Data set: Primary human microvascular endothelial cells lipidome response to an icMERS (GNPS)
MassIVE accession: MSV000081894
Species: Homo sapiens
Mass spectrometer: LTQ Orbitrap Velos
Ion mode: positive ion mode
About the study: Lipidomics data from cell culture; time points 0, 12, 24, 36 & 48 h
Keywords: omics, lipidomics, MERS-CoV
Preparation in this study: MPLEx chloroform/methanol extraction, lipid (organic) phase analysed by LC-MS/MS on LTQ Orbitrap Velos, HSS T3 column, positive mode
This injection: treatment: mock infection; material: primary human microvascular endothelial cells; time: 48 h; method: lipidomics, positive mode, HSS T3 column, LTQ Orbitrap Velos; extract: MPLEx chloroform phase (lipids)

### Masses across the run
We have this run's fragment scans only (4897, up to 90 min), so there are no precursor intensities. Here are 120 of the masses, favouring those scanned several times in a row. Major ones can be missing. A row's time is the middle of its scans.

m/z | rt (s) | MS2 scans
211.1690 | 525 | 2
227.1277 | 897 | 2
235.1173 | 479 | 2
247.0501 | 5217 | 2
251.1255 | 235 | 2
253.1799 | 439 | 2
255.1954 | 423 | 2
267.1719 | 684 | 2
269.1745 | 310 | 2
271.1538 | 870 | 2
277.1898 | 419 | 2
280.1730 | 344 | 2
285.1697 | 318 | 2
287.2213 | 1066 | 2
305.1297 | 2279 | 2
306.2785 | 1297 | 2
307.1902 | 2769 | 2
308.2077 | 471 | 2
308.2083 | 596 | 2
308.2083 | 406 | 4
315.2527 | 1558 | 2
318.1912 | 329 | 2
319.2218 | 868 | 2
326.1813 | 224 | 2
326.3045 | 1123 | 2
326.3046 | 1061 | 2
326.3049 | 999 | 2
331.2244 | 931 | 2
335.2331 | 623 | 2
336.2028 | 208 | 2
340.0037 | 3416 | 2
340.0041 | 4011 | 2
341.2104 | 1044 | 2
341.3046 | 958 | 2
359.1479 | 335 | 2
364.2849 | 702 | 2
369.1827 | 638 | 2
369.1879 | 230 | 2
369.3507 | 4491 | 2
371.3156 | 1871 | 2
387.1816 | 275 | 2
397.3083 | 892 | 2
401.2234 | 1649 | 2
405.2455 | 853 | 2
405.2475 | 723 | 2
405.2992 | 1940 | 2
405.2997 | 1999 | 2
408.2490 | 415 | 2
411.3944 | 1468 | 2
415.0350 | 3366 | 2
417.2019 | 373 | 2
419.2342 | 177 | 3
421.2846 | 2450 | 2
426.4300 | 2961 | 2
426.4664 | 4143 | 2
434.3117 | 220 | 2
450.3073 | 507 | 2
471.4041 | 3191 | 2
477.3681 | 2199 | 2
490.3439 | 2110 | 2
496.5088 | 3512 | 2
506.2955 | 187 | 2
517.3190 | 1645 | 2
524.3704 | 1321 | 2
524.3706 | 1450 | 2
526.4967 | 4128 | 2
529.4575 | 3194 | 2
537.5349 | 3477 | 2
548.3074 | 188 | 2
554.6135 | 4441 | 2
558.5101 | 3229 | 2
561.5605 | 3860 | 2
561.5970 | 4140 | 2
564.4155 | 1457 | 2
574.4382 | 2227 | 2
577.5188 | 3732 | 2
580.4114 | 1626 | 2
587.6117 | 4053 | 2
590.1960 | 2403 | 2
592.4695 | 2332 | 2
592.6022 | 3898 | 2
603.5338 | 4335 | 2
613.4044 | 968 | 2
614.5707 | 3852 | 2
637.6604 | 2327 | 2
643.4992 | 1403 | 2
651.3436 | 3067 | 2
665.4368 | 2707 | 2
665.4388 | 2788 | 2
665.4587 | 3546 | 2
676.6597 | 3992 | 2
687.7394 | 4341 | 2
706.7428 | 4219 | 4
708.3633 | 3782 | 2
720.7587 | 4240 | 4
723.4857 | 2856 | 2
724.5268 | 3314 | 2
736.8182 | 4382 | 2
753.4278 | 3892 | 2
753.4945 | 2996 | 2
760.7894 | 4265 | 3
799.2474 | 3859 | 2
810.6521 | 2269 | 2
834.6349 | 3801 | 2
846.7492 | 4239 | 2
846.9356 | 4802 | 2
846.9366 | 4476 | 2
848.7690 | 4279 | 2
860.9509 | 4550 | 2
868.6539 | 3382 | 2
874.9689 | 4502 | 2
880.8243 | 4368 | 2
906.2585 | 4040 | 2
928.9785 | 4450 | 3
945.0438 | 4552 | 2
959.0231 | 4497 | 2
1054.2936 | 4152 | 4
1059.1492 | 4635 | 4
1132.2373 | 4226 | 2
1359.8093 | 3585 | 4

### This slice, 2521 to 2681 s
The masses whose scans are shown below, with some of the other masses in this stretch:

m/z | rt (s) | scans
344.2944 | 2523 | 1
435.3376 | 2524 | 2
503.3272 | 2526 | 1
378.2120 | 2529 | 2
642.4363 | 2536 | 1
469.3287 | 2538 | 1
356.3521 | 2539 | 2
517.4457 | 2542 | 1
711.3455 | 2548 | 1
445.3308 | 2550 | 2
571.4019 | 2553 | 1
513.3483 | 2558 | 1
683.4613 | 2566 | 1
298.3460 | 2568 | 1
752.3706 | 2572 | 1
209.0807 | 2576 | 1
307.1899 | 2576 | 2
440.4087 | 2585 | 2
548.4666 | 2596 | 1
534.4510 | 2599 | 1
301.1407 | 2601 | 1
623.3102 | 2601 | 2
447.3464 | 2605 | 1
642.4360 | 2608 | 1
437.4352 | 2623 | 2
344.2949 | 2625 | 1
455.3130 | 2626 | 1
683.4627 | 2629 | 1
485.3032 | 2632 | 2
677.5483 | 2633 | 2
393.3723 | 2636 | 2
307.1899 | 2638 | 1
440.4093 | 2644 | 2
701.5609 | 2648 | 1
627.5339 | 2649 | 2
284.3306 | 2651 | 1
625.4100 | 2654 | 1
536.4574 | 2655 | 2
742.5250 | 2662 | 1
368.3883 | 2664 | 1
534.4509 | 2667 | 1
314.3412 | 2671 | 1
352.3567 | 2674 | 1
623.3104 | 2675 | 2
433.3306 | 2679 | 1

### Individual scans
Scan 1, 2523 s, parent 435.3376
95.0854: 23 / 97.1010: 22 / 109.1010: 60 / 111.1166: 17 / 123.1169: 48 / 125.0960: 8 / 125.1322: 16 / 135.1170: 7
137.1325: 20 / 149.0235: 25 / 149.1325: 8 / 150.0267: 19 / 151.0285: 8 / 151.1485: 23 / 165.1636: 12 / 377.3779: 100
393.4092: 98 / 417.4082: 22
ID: Fragments with one fitting formula: 165.1636 C12H21+, 151.1485 C11H19+, 149.1325 C11H17+, 137.1325 C10H17+, 135.1170 C10H15+, 125.1322 C9H17+, 123.1169 C9H15+, 111.1166 C8H15+, 109.1010 C8H13+, 97.1010 C7H13+, 95.0854 C7H11+. No confident formula. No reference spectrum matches.

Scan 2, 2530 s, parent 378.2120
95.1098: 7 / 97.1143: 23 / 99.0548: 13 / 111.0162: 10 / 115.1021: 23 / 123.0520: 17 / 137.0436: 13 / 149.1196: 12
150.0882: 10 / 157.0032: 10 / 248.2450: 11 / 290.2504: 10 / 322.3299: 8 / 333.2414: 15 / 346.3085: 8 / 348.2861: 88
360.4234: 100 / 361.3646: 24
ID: Fragments with one fitting formula: 99.0548 C4H7N2O+. No confident formula. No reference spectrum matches.

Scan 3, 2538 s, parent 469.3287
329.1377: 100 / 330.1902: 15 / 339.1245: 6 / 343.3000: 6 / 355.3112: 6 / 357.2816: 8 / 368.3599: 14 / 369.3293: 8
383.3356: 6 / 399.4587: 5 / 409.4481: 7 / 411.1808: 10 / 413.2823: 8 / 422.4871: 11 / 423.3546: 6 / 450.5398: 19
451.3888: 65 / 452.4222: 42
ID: Ion formula probably C28H46NaO4+. This ion alone may not settle the call.

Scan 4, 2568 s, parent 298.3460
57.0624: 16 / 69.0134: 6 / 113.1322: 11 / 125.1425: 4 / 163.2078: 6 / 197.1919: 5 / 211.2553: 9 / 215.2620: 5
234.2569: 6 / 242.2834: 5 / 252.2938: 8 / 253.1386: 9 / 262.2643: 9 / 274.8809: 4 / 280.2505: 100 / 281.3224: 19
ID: Ion formula probably C20H44N+. Some main peaks are unassigned, so the spectrum may be mixed.

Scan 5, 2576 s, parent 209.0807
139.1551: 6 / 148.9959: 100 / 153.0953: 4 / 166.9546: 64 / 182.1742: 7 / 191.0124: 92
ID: Ion formula probably C11H13O4+. This scan alone may not settle the call. Some main peaks are unassigned, so the spectrum may be mixed.

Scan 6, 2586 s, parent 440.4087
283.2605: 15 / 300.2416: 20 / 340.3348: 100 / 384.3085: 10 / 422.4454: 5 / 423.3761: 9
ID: Ion formula probably C27H54NO3+. This scan alone may not settle the call. Confidence 0.86.

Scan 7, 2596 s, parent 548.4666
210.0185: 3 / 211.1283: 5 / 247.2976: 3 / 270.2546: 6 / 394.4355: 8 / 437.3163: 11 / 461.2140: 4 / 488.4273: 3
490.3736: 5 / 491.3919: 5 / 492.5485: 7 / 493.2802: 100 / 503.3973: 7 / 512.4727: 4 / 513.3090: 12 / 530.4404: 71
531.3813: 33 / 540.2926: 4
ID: Ion formula probably C34H62NO4+. This scan alone may not settle the call. Some main peaks are unassigned, so the spectrum may be mixed.

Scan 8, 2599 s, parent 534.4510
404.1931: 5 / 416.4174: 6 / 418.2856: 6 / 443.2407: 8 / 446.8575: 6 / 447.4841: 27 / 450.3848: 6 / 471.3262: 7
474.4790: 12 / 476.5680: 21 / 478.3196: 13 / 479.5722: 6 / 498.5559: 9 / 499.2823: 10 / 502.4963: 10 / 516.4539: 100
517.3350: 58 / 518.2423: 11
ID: Ion formula probably C33H60NO4+. This scan alone may not settle the call. Some main peaks are unassigned, so the spectrum may be mixed.

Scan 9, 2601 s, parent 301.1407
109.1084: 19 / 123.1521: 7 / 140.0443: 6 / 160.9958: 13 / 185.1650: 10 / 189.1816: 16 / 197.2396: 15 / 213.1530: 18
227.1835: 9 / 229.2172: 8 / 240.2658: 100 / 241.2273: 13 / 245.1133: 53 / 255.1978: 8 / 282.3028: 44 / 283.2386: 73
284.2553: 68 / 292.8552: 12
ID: Ion formula probably C16H22NaO4+. This scan alone may not settle the call.

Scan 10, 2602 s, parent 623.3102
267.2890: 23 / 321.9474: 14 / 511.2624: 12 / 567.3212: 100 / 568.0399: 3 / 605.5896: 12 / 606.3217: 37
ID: Tentatively Tetrandrine, COc1ccc2cc1Oc1ccc(cc1)CC1c3cc(c(OC)cc3CCN1C)Oc1c(OC)c(OC)cc3c1C(C2)N(C)CC3 (C38H42N2O6, [M+H]+). Confidence 0.61.
Structure candidates for C38H42N2O6 [M+H]+, most likely first:
0.61 Tetrandrine, COc1ccc2cc1Oc1ccc(cc1)CC1c3cc(c(OC)cc3CCN1C)Oc1c(OC)c(OC)cc3c1C(C2)N(C)CC3
0.39 other
Assigned peaks:
567.3212 = C36H43N2O4+ (C2O2 lost)
511.2624 = C37H35O2+

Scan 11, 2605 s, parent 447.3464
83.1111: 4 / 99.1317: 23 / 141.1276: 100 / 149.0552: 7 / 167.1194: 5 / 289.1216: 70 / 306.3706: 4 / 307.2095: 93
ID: Ion formula probably C28H47O4+. Some main peaks are unassigned, so the spectrum may be mixed.

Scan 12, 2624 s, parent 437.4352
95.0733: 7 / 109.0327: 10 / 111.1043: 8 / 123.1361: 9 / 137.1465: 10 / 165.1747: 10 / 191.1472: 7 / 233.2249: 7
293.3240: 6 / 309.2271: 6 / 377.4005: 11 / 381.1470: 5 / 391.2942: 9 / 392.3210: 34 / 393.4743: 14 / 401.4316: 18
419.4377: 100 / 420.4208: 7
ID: The ion is C29H57O2+. This scan alone may not settle the call. Some main peaks are unassigned, so the spectrum may be mixed.

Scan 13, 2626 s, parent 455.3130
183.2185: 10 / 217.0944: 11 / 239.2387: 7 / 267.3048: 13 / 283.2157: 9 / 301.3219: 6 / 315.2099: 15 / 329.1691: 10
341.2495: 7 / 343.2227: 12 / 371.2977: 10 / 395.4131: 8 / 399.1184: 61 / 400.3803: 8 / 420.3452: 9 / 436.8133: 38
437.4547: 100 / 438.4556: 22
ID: Ion formula probably C27H44NaO4+. This ion alone may not settle the call.

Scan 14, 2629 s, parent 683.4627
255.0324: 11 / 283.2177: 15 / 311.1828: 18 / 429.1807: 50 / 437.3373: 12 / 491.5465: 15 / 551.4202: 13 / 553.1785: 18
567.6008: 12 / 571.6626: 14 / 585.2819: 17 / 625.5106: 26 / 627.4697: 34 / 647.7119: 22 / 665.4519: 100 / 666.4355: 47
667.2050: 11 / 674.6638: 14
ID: Precursor loses NH3 to 666.4355, H2O to 665.4519, C5H8O4 to 551.4202. Formula candidates: C40H63N2O7+ 0.41. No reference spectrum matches.

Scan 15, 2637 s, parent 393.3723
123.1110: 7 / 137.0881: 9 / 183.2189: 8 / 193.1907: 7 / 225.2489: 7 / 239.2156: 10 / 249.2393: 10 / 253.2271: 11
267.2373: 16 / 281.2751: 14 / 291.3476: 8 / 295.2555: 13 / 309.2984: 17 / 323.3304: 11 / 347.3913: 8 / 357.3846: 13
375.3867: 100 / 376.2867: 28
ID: Ion formula probably C26H49O2+. This scan alone may not settle the call. Some main peaks are unassigned, so the spectrum may be mixed.

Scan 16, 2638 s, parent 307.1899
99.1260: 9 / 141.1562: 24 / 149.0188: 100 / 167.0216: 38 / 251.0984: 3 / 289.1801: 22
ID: Ion formula probably C18H27O4+. Some main peaks are unassigned, so the spectrum may be mixed.

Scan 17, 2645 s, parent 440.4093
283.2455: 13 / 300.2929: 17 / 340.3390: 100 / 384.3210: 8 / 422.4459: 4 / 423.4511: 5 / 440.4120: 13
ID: Ion formula probably C27H54NO3+. This scan alone may not settle the call. Some main peaks are unassigned, so the spectrum may be mixed.

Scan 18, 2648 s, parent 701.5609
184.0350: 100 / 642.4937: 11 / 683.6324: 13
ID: Ion formula probably C39H78N2O6P+. This scan alone may not settle the call.

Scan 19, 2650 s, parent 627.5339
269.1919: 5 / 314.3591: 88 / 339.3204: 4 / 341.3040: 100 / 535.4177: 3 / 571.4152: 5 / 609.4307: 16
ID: Ion formula probably C41H71O4+.

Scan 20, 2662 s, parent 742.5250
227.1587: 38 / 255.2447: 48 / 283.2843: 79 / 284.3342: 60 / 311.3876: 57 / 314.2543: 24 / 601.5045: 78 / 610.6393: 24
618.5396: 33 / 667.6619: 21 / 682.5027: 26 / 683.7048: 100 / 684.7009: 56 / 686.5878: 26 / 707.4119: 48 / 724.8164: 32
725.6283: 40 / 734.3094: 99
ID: Precursor loses C2H4O2 to 682.5027, C2H8NO4P to 601.5045. No confident formula. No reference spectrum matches.

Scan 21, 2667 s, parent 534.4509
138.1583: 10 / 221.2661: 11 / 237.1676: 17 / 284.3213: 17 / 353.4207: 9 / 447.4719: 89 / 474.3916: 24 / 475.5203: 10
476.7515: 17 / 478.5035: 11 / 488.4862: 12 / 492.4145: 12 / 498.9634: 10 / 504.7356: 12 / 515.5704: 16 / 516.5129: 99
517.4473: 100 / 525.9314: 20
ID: Ion formula probably C33H60NO4+. This scan alone may not settle the call. Some main peaks are unassigned, so the spectrum may be mixed.

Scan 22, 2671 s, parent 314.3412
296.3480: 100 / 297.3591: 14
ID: Ion formula probably C20H44NO+.

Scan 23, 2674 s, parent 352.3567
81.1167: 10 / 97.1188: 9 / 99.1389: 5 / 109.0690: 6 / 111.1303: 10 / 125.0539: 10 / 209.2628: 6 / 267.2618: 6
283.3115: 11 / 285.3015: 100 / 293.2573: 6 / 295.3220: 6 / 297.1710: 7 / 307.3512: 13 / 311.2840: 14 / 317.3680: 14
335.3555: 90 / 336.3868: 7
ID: Ion formula probably C23H46NO+. This scan alone may not settle the call. Confidence 0.79.

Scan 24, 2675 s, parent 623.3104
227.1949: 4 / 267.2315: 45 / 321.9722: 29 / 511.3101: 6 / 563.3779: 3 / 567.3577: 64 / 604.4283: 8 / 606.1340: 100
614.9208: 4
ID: Ion formula probably C38H43N2O6+. Some main peaks are unassigned, so the spectrum may be mixed.

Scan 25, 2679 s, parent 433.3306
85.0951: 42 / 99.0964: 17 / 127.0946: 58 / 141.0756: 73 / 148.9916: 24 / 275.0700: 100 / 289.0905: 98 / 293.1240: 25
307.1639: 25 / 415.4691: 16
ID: The ion is C27H45O4+. This scan alone may not settle the call. Some main peaks are unassigned, so the spectrum may be mixed.

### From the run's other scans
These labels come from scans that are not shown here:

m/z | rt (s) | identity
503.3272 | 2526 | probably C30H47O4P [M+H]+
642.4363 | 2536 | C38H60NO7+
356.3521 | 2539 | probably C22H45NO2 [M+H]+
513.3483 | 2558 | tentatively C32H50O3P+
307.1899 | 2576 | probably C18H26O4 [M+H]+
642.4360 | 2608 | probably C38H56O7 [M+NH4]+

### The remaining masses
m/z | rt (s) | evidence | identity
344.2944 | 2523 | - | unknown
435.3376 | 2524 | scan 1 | unknown
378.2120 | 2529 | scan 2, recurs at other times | unknown (perhaps background, or a peak's tail)
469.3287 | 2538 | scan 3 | tentatively C28H46NaO4+
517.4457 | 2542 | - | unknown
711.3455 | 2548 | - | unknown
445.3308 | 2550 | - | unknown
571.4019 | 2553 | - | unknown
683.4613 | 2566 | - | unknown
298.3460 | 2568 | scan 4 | tentatively C20H44N+ (the spectrum may be mixed)
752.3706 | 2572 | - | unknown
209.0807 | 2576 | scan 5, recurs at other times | tentatively C11H13O4+ (the spectrum may be mixed) (perhaps background, or a peak's tail)
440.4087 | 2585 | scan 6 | tentatively C27H54NO3+
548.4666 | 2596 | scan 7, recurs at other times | tentatively C34H62NO4+ (the spectrum may be mixed) (perhaps background, or a peak's tail)
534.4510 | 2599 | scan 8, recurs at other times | tentatively C33H60NO4+ (the spectrum may be mixed) (perhaps background, or a peak's tail)
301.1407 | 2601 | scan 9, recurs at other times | tentatively C16H22NaO4+ (perhaps background, or a peak's tail)
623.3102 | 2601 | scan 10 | tentatively Tetrandrine, C38H42N2O6 [M+H]+
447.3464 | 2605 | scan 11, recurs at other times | tentatively C28H47O4+ (the spectrum may be mixed) (perhaps background, or a peak's tail)
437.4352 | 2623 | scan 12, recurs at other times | probably C29H57O2+ (the spectrum may be mixed) (perhaps background, or a peak's tail)
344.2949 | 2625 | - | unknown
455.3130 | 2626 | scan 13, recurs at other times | tentatively C27H44NaO4+ (perhaps background, or a peak's tail)
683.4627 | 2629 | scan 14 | unknown
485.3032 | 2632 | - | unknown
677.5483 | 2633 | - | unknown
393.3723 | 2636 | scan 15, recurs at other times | tentatively C26H49O2+ (the spectrum may be mixed) (perhaps background, or a peak's tail)
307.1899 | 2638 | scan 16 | tentatively C18H27O4+ (the spectrum may be mixed)
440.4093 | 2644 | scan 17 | tentatively C27H54NO3+ (the spectrum may be mixed)
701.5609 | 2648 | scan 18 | tentatively C39H78N2O6P+
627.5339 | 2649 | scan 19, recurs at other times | tentatively C41H71O4+ (perhaps background, or a peak's tail)
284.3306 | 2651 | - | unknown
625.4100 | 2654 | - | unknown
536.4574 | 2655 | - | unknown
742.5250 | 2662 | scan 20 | unknown
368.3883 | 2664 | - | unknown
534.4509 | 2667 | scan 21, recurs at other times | tentatively C33H60NO4+ (the spectrum may be mixed) (perhaps background, or a peak's tail)
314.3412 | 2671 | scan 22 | tentatively C20H44NO+
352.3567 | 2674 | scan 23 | tentatively C23H46NO+
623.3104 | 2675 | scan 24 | tentatively C38H43N2O6+ (the spectrum may be mixed)
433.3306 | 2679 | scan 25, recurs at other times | probably C27H45O4+ (the spectrum may be mixed) (perhaps background, or a peak's tail)